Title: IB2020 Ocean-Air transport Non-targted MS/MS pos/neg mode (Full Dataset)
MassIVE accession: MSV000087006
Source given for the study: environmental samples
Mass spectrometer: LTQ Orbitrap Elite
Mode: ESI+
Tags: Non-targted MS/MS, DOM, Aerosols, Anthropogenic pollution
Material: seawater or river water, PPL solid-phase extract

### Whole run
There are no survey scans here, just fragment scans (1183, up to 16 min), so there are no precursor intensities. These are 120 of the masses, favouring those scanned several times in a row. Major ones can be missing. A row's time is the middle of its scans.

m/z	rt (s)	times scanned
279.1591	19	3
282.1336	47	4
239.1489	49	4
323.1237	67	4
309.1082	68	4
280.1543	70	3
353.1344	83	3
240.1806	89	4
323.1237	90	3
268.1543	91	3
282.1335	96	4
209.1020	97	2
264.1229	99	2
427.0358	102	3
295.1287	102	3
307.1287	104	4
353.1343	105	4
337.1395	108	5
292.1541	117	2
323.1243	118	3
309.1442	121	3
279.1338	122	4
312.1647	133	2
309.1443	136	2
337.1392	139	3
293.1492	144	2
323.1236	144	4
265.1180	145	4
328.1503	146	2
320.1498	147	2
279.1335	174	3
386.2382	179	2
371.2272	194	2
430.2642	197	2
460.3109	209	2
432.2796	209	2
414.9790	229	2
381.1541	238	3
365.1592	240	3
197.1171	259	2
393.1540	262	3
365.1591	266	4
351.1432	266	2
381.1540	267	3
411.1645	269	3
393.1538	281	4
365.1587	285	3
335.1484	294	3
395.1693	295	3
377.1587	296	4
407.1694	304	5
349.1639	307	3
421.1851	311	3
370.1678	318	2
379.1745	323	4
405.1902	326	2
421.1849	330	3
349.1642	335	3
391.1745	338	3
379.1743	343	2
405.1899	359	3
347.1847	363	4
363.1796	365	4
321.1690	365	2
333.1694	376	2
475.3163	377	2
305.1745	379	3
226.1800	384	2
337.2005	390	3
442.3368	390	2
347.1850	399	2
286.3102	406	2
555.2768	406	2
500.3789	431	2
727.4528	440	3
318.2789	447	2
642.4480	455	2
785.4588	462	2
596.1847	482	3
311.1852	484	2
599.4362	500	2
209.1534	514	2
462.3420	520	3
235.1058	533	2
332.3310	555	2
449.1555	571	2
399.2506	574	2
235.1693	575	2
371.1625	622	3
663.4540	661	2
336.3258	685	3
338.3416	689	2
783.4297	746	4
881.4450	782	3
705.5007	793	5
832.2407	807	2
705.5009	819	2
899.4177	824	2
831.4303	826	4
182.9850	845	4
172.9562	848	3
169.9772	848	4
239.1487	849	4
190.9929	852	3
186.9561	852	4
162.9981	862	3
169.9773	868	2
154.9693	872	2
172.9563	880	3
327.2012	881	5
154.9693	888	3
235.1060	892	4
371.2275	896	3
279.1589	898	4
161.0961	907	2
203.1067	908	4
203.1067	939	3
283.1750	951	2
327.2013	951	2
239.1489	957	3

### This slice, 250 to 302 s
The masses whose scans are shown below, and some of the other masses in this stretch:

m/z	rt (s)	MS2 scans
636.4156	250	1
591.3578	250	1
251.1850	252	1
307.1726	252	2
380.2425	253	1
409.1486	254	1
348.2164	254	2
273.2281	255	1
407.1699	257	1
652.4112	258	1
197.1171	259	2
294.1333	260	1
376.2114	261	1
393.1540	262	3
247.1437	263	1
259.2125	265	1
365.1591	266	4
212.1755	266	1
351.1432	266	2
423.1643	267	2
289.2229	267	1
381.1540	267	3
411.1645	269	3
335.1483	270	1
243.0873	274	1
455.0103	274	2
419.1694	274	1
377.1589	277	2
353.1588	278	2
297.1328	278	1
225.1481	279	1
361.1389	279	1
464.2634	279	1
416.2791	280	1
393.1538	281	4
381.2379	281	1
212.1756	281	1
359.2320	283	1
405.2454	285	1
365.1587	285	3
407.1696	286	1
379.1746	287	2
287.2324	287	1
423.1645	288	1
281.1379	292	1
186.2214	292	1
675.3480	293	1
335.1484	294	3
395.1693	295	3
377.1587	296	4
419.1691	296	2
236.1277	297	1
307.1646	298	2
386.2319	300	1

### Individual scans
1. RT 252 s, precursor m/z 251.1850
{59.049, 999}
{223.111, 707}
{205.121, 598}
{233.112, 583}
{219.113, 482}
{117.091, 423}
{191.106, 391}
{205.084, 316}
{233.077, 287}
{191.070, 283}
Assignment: Ion formula C12H27O5+; adduct and structure open. A better scan would help confirm this.

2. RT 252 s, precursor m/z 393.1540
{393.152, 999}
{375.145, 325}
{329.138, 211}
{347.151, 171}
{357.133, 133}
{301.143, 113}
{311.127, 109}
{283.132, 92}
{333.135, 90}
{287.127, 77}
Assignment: Likely formula C20H24O8 ([M+H]+, ion C20H25O8+).
Peak assignments: m/z 283.132 C18H19O3+ loss of C2H6O5 | m/z 287.127 C17H19O4+ loss of C3H6O4 | m/z 301.143 C18H21O4+ loss of C2H4O4 | m/z 311.127 C19H19O4+ | m/z 329.138 C19H21O5+ loss of CH2O2 + H2O | m/z 357.133 C20H21O6+ loss of 2 H2O | m/z 393.152 precursor

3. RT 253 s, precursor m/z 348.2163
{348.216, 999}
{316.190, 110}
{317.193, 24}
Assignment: Likely formula C20H29NO4 ([M+H]+, ion C20H30NO4+).
Peak assignments: m/z 316.190 C19H26NO3+ loss of CH4O | m/z 348.216 precursor

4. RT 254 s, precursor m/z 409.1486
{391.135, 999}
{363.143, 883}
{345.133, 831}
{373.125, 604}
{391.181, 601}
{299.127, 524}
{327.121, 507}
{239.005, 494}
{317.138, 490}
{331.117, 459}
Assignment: Precursor loses CH2O2 to 363.143.

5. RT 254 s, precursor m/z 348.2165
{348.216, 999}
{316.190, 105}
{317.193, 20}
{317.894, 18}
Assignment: Ion formula probably C20H30NO4+.
Peak assignments: m/z 316.190 C19H26NO3+ loss of CH4O | m/z 348.216 precursor

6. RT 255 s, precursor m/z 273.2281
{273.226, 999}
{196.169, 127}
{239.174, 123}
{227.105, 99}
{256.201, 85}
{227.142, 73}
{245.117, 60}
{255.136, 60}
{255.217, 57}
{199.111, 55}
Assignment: Ion formula C13H29N4O2+; adduct and structure open. A better scan would help confirm this.

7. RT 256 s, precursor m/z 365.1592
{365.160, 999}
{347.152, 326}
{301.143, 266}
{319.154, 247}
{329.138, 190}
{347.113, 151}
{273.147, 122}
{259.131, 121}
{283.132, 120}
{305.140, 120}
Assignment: Likely formula C19H24O7 ([M+H]+, ion C19H25O7+).
Peak assignments: m/z 259.131 C16H19O3+ loss of C3H6O4 | m/z 273.147 C17H21O3+ loss of C2H4O4 | m/z 283.132 C18H19O3+ | m/z 301.143 C18H21O4+ loss of CH2O2 + H2O | m/z 365.160 precursor

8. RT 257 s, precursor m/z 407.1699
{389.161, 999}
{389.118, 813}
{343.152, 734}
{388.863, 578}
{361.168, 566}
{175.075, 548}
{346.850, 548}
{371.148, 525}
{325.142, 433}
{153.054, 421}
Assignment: Precursor loses 2 H2O to 371.148, CH2O2 + H2O to 343.152. Low-mass fragments fit 153.054 C8H9O3+.

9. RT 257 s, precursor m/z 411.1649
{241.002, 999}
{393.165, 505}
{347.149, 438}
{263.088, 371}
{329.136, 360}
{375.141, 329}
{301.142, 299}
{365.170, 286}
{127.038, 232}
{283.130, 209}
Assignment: Precursor loses 2 H2O to 375.141.

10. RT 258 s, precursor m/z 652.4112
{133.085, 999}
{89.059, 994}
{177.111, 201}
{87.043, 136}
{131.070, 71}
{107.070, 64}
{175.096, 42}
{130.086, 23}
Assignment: Formula C28H58O15, ion [M+NH4]+. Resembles HO-PEG14-OH (OCCOCCOCCOCCOCCOCCOCCOCCOCCOCCOCCOCCOCCOCCO) but not peak for peak; possibly an isomer.
Peak assignments: m/z 87.043 C4H7O2+ | m/z 89.059 C4H9O2+ | m/z 131.070 C6H11O3+ | m/z 133.085 C6H13O3+ | m/z 175.096 C8H15O4+ | m/z 177.111 C8H17O4+

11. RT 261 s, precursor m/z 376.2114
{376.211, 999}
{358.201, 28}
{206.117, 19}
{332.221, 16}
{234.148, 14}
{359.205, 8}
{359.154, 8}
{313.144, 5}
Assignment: Likely formula C21H29NO5 ([M+H]+, ion C21H30NO5+).

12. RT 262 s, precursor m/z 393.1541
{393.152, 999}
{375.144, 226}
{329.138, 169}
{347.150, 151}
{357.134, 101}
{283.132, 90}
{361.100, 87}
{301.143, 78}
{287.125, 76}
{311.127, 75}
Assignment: Likely formula C20H24O8 ([M+H]+, ion C20H25O8+).

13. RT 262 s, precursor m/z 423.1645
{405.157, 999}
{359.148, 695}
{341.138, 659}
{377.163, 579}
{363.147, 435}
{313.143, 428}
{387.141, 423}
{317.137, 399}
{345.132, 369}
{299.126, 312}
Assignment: Precursor loses 2 H2O to 387.141.

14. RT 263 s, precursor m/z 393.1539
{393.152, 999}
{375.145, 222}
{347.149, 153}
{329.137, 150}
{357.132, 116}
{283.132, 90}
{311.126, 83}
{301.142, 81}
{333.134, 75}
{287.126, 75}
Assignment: Likely formula C20H24O8 ([M+H]+, ion C20H25O8+).
Peak assignments: m/z 283.132 C18H19O3+ loss of C2H6O5 | m/z 287.126 C17H19O4+ loss of C3H6O4 | m/z 301.142 C18H21O4+ loss of C2H4O4 | m/z 311.126 C19H19O4+ | m/z 329.137 C19H21O5+ loss of CH2O2 + H2O | m/z 357.132 C20H21O6+ loss of 2 H2O | m/z 393.152 precursor

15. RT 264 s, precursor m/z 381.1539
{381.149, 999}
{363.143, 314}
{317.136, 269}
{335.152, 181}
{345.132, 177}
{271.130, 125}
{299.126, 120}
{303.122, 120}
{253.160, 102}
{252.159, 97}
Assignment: Precursor loses H2O to 363.143, 2 H2O to 345.132, CH2O2 + H2O to 317.136.

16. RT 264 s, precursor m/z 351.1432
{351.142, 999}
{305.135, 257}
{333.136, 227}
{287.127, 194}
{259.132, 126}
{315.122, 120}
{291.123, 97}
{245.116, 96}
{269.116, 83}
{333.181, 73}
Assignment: Likely formula C18H22O7 ([M+H]+, ion C18H23O7+).
Peak assignments: m/z 245.116 C15H17O3+ loss of C3H6O4 | m/z 259.132 C16H19O3+ loss of C2H4O4 | m/z 269.116 C17H17O3+ | m/z 287.127 C17H19O4+ loss of CH2O2 + H2O | m/z 315.122 C18H19O5+ loss of 2 H2O | m/z 351.142 precursor

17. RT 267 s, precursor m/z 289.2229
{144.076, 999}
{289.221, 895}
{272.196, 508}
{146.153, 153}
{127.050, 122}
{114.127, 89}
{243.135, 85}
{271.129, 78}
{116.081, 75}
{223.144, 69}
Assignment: Formula C13H28N4O3 ([M+H]+), rings plus double bonds: 2. No structure assigned.
Peak assignments: m/z 114.127 C7H16N+ loss of C6H13N3O3 | m/z 116.081 C4H10N3O+ loss of C9H19NO2 | m/z 127.050 C5H7N2O2+ | m/z 144.076 C5H10N3O2+ loss of C8H19NO | m/z 146.153 C8H20NO+ loss of C5H9N3O2 | m/z 272.196 C13H26N3O3+ loss of NH3 | m/z 289.221 precursor

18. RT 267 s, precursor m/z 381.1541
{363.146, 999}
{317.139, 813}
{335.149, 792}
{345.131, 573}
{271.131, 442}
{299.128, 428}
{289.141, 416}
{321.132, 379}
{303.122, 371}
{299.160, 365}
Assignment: Precursor loses 2 H2O to 345.131, C2H4O2 to 321.132.

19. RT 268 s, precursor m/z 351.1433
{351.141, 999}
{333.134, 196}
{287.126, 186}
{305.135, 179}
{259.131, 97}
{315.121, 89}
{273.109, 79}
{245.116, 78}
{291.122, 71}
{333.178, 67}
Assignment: Likely formula C18H22O7 ([M+H]+, ion C18H23O7+).
Peak assignments: m/z 245.116 C15H17O3+ loss of C3H6O4 | m/z 259.131 C16H19O3+ loss of C2H4O4 | m/z 287.126 C17H19O4+ loss of CH2O2 + H2O | m/z 291.122 C16H19O5+ loss of C2H4O2 | m/z 315.121 C18H19O5+ loss of 2 H2O | m/z 351.141 precursor

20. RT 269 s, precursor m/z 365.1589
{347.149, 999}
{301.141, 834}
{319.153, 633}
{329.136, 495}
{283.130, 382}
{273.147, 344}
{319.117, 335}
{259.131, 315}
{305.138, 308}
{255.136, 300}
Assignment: Precursor loses 2 H2O to 329.136, CH2O2 to 319.153, C2H6O to 319.117, CH2O2 + H2O to 301.141.

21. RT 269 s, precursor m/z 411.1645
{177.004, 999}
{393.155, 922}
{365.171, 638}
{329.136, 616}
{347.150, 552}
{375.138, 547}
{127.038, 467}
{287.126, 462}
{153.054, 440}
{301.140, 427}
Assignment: Low-mass fragments fit 153.054 C8H9O3+, 127.038 C6H7O3+.

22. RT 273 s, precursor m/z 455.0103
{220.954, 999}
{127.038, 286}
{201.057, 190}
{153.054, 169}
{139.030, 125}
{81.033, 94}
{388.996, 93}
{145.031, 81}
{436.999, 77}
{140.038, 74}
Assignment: Low-mass fragments fit 153.054 C8H9O3+, 127.038 C6H7O3+, 81.033 C5H5O+.

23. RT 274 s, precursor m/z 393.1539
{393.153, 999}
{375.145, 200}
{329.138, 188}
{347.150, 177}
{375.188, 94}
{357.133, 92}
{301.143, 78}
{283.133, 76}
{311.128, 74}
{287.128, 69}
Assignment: Likely formula C20H24O8 ([M+H]+, ion C20H25O8+).

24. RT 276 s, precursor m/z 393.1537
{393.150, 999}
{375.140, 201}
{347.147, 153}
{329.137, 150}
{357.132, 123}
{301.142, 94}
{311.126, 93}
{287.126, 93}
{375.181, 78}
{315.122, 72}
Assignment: Precursor loses 2 H2O to 357.132, CH2O2 to 347.147, CH2O2 + H2O to 329.137.

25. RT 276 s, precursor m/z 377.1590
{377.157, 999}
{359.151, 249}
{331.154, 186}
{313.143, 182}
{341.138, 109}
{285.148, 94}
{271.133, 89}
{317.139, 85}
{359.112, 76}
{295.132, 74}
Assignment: Ion formula C20H25O7+; adduct and structure open. A better scan would help confirm this.

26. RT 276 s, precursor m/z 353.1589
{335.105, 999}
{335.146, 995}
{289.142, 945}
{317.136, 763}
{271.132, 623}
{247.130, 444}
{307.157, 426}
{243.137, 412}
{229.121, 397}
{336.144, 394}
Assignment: Precursor loses H2O to 335.146, 2 H2O to 317.136, CH2O2 + H2O to 289.142.

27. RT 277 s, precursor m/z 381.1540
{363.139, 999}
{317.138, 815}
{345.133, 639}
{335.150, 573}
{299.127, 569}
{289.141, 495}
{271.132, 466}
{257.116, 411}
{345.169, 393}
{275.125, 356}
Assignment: Precursor loses 2 H2O to 345.133.

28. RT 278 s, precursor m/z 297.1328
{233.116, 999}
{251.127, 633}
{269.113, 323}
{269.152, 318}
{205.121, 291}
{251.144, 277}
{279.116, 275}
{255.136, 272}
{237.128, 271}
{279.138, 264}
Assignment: Likely formula C15H20O6 ([M+H]+, ion C15H21O6+).

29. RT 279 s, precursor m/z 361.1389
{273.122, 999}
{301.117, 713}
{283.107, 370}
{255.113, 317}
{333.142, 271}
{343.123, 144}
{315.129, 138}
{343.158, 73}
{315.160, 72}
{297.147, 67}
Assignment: Likely formula C18H20N2O6 ([M+H]+, ion C18H21N2O6+).
Possible structures for C18H20N2O6 [M+H]+ (probability): 0.09 CC1=C(CCC(=O)O)C(=Cc2[nH]c(C=O)c(C)c2CCC(=O)O)NC1=O (in silico) | 0.03 Cc1c(-c2[nH]c(C=O)c(CCC(=O)O)c2C)[nH]c(C=O)c1CCC(=O)O (in silico) | 0.03 Cc1c(C=O)[nH]c(-c2[nH]c(C=O)c(C)c2CCC(=O)O)c1CCC(=O)O (in silico) | 0.85 none of these
Peak assignments: m/z 273.122 C15H17N2O3+ loss of C3H4O3 | m/z 283.107 C16H15N2O3+ loss of C2H6O3 | m/z 301.117 C16H17N2O4+ loss of C2H4O2 | m/z 333.142 C17H21N2O5+ loss of CO

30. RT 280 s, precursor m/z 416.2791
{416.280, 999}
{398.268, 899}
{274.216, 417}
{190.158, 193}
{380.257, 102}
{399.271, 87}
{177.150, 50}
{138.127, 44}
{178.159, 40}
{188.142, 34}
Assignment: Likely formula C25H37NO4 ([M+H]+, ion C25H38NO4+).
Possible structures for C25H37NO4 [M+H]+ (probability): 0.07 Cytochrysin B, CC1=CC2C=C(C)C(C)C3C(CC(C)C)NC(=O)C23OC(=O)C=CC(O)CC(C)C1 | 0.05 Phomacin C, CC1=CC2C=C(C)C(C)C3C(CC(C)C)NC(=O)C23C(=O)C=CC(O)CC(CO)C1 | 0.88 none of these
Peak assignments: m/z 138.127 C9H16N+ | m/z 178.159 C12H20N+ | m/z 190.158 C13H20N+ | m/z 274.216 C18H28NO+ loss of C7H10O3 | m/z 380.257 C25H34NO2+ loss of 2 H2O | m/z 398.268 C25H36NO3+ loss of H2O | m/z 416.280 precursor

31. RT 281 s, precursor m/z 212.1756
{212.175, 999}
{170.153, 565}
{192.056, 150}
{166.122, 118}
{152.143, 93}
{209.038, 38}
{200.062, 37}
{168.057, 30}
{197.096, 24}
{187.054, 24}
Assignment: Ion formula probably C11H22N3O+.
Peak assignments: m/z 152.143 C10H18N+ loss of CH4N2O | m/z 166.122 C10H16NO+ loss of CH6N2 | m/z 170.153 C10H20NO+ loss of CH2N2 | m/z 212.175 precursor

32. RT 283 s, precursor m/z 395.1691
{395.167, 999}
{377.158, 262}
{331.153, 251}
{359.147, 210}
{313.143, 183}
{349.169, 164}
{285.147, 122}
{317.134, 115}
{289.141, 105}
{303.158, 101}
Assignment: Likely formula C20H26O8 ([M+H]+, ion C20H27O8+). Likely class: Prenol lipids.
Peak assignments: m/z 285.147 C18H21O3+ loss of C2H6O5 | m/z 303.158 C18H23O4+ loss of C2H4O4 | m/z 313.143 C19H21O4+ | m/z 331.153 C19H23O5+ loss of CH2O2 + H2O | m/z 359.147 C20H23O6+ loss of 2 H2O | m/z 377.158 C20H25O7+ loss of H2O | m/z 395.167 precursor

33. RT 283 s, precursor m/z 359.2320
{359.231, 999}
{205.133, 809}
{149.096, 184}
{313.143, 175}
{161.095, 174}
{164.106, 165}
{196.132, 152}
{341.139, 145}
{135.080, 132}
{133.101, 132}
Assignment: Ion formula probably C21H31N2O3+. A better scan would help confirm this.
Peak assignments: m/z 133.101 C10H13+ | m/z 135.080 C9H11O+ | m/z 149.096 C10H13O+ | m/z 161.095 C11H13O+ loss of C10H18N2O2 | m/z 164.106 C10H14NO+ loss of C11H17NO2 | m/z 196.132 C11H18NO2+ loss of C10H13NO | m/z 205.133 C12H17N2O+ loss of C9H14O2 | m/z 359.231 precursor

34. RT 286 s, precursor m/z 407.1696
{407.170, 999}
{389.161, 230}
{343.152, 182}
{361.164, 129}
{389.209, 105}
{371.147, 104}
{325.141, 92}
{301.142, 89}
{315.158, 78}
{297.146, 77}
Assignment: Likely formula C21H26O8 ([M+H]+, ion C21H27O8+).
Peak assignments: m/z 297.146 C19H21O3+ loss of C2H6O5 | m/z 301.142 C18H21O4+ loss of C3H6O4 | m/z 315.158 C19H23O4+ loss of C2H4O4 | m/z 325.141 C20H21O4+ | m/z 343.152 C20H23O5+ loss of CH2O2 + H2O | m/z 361.164 C20H25O6+ loss of CH2O2 | m/z 371.147 C21H23O6+ loss of 2 H2O | m/z 407.170 precursor

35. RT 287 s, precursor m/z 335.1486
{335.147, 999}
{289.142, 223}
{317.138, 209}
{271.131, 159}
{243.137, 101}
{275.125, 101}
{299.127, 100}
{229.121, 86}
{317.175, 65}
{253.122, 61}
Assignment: Likely formula C18H22O6 ([M+H]+, ion C18H23O6+).
Peak assignments: m/z 229.121 C15H17O2+ loss of C3H6O4 | m/z 243.137 C16H19O2+ loss of C2H4O4 | m/z 253.122 C17H17O2+ | m/z 271.131 C17H19O3+ loss of CH2O2 + H2O | m/z 289.142 C17H21O4+ loss of CH2O2 | m/z 299.127 C18H19O4+ loss of 2 H2O | m/z 335.147 precursor

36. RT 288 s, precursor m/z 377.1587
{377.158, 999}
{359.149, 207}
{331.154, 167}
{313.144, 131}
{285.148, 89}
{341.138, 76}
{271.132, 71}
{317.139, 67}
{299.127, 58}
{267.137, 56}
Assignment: Comes out with scan 32, and together they fit one molecule, C20H26O8, as [M+H]+ there and [M+H-H2O]+ here. So this ion is probably C20H25O7+.

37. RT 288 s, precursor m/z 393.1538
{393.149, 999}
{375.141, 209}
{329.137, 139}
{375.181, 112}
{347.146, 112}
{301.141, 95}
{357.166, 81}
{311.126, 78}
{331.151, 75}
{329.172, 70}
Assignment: Precursor loses H2O to 375.141, CH2O2 to 347.146, CH2O2 + H2O to 329.137.

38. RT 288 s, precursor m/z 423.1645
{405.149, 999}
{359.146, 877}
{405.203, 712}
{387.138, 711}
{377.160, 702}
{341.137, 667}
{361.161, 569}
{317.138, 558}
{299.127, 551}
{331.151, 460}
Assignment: Precursor loses CH2O2 + H2O to 359.146.

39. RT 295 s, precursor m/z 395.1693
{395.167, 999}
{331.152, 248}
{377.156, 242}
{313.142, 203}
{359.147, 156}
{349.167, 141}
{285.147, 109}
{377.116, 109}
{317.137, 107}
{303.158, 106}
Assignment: Likely formula C20H26O8 ([M+H]+, ion C20H27O8+). A better scan would help confirm this.
Peak assignments: m/z 285.147 C18H21O3+ loss of C2H6O5 | m/z 303.158 C18H23O4+ loss of C2H4O4 | m/z 313.142 C19H21O4+ | m/z 317.137 C18H21O5+ loss of C2H6O3 | m/z 331.152 C19H23O5+ loss of CH2O2 + H2O | m/z 359.147 C20H23O6+ loss of 2 H2O | m/z 395.167 precursor

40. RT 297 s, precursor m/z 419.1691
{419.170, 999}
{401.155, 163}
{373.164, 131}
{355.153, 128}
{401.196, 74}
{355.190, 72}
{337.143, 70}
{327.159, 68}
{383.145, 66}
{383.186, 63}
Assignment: Ion formula C22H27O8+; adduct and structure open. A better scan would help confirm this.

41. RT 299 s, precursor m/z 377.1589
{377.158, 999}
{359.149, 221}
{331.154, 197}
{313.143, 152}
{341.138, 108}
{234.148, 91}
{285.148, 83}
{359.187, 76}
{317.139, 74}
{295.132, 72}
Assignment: This mass peaks at the same time as that of scan 32, and together they fit one molecule, C20H26O8, as [M+H]+ there and [M+H-H2O]+ here. The ion is then C20H25O7+.

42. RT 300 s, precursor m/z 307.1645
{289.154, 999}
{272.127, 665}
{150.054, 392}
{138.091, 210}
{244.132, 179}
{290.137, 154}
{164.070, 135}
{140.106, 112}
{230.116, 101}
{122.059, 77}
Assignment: Ion formula C16H23N2O4+; adduct and structure open.
Peak assignments: m/z 122.059 C7H8NO+ loss of C9H15NO3 | m/z 138.091 C8H12NO+ loss of C8H11NO3 | m/z 140.106 C8H14NO+ loss of C8H9NO3 | m/z 150.054 C8H8NO2+ loss of C8H15NO2 | m/z 164.070 C9H10NO2+ loss of C7H13NO2 | m/z 230.116 C14H16NO2+ loss of C2H7NO2 | m/z 244.132 C15H18NO2+ loss of CH5NO2 | m/z 272.127 C16H18NO3+ loss of H2O + NH3 | m/z 289.154 C16H21N2O3+ loss of H2O | m/z 290.137 C16H20NO4+ loss of NH3

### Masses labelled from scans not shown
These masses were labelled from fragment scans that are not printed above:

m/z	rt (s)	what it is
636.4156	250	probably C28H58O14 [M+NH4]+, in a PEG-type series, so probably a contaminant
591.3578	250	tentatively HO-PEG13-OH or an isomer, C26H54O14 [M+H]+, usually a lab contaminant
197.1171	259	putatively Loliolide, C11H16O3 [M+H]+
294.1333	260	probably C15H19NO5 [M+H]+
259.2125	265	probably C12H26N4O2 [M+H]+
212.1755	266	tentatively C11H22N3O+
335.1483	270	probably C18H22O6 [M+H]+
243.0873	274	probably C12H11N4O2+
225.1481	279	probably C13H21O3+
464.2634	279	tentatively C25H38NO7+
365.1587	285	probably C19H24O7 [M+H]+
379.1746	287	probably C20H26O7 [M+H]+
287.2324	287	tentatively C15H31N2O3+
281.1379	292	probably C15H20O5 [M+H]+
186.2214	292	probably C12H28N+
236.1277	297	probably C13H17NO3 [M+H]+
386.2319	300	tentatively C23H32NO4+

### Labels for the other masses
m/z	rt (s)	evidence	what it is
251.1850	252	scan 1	probably C12H27O5+
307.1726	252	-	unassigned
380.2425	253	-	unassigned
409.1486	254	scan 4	unassigned
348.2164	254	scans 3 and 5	probably C20H29NO4 [M+H]+
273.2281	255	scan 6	probably C13H29N4O2+
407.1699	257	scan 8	unassigned
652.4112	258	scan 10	tentatively HO-PEG14-OH or an isomer, C28H58O15 [M+NH4]+, usually a lab contaminant
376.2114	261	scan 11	probably C21H29NO5 [M+H]+
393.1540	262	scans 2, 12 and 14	probably C20H24O8 [M+H]+
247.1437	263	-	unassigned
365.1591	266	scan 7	probably C19H24O7 [M+H]+
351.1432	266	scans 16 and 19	probably C18H22O7 [M+H]+
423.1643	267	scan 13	unassigned
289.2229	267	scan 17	probably C13H28N4O3 [M+H]+
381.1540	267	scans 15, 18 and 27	unassigned
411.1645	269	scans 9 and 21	unassigned
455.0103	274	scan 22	unassigned
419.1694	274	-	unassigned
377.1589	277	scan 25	probably C20H25O7+
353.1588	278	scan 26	unassigned
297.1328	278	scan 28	probably C15H20O6 [M+H]+
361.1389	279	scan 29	probably C18H20N2O6 [M+H]+
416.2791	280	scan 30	probably C25H37NO4 [M+H]+
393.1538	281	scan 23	probably C20H24O8 [M+H]+
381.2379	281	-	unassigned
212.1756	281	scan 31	tentatively C11H22N3O+
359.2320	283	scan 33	tentatively C21H31N2O3+
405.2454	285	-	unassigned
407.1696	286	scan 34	probably C21H26O8 [M+H]+
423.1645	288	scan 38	unassigned
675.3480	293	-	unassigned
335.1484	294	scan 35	probably C18H22O6 [M+H]+
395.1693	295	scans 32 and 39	probably C20H26O8 [M+H]+
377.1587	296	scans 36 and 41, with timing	probably [M+H-H2O]+ of the molecule that gives 395.1693 (C20H26O8)
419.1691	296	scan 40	probably C22H27O8+
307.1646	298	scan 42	C16H23N2O4+

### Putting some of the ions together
- At 295 s, 2 masses probably come from one molecule, C20H26O8: 395.1693 [M+H]+ and 377.1587 [M+H-H2O]+.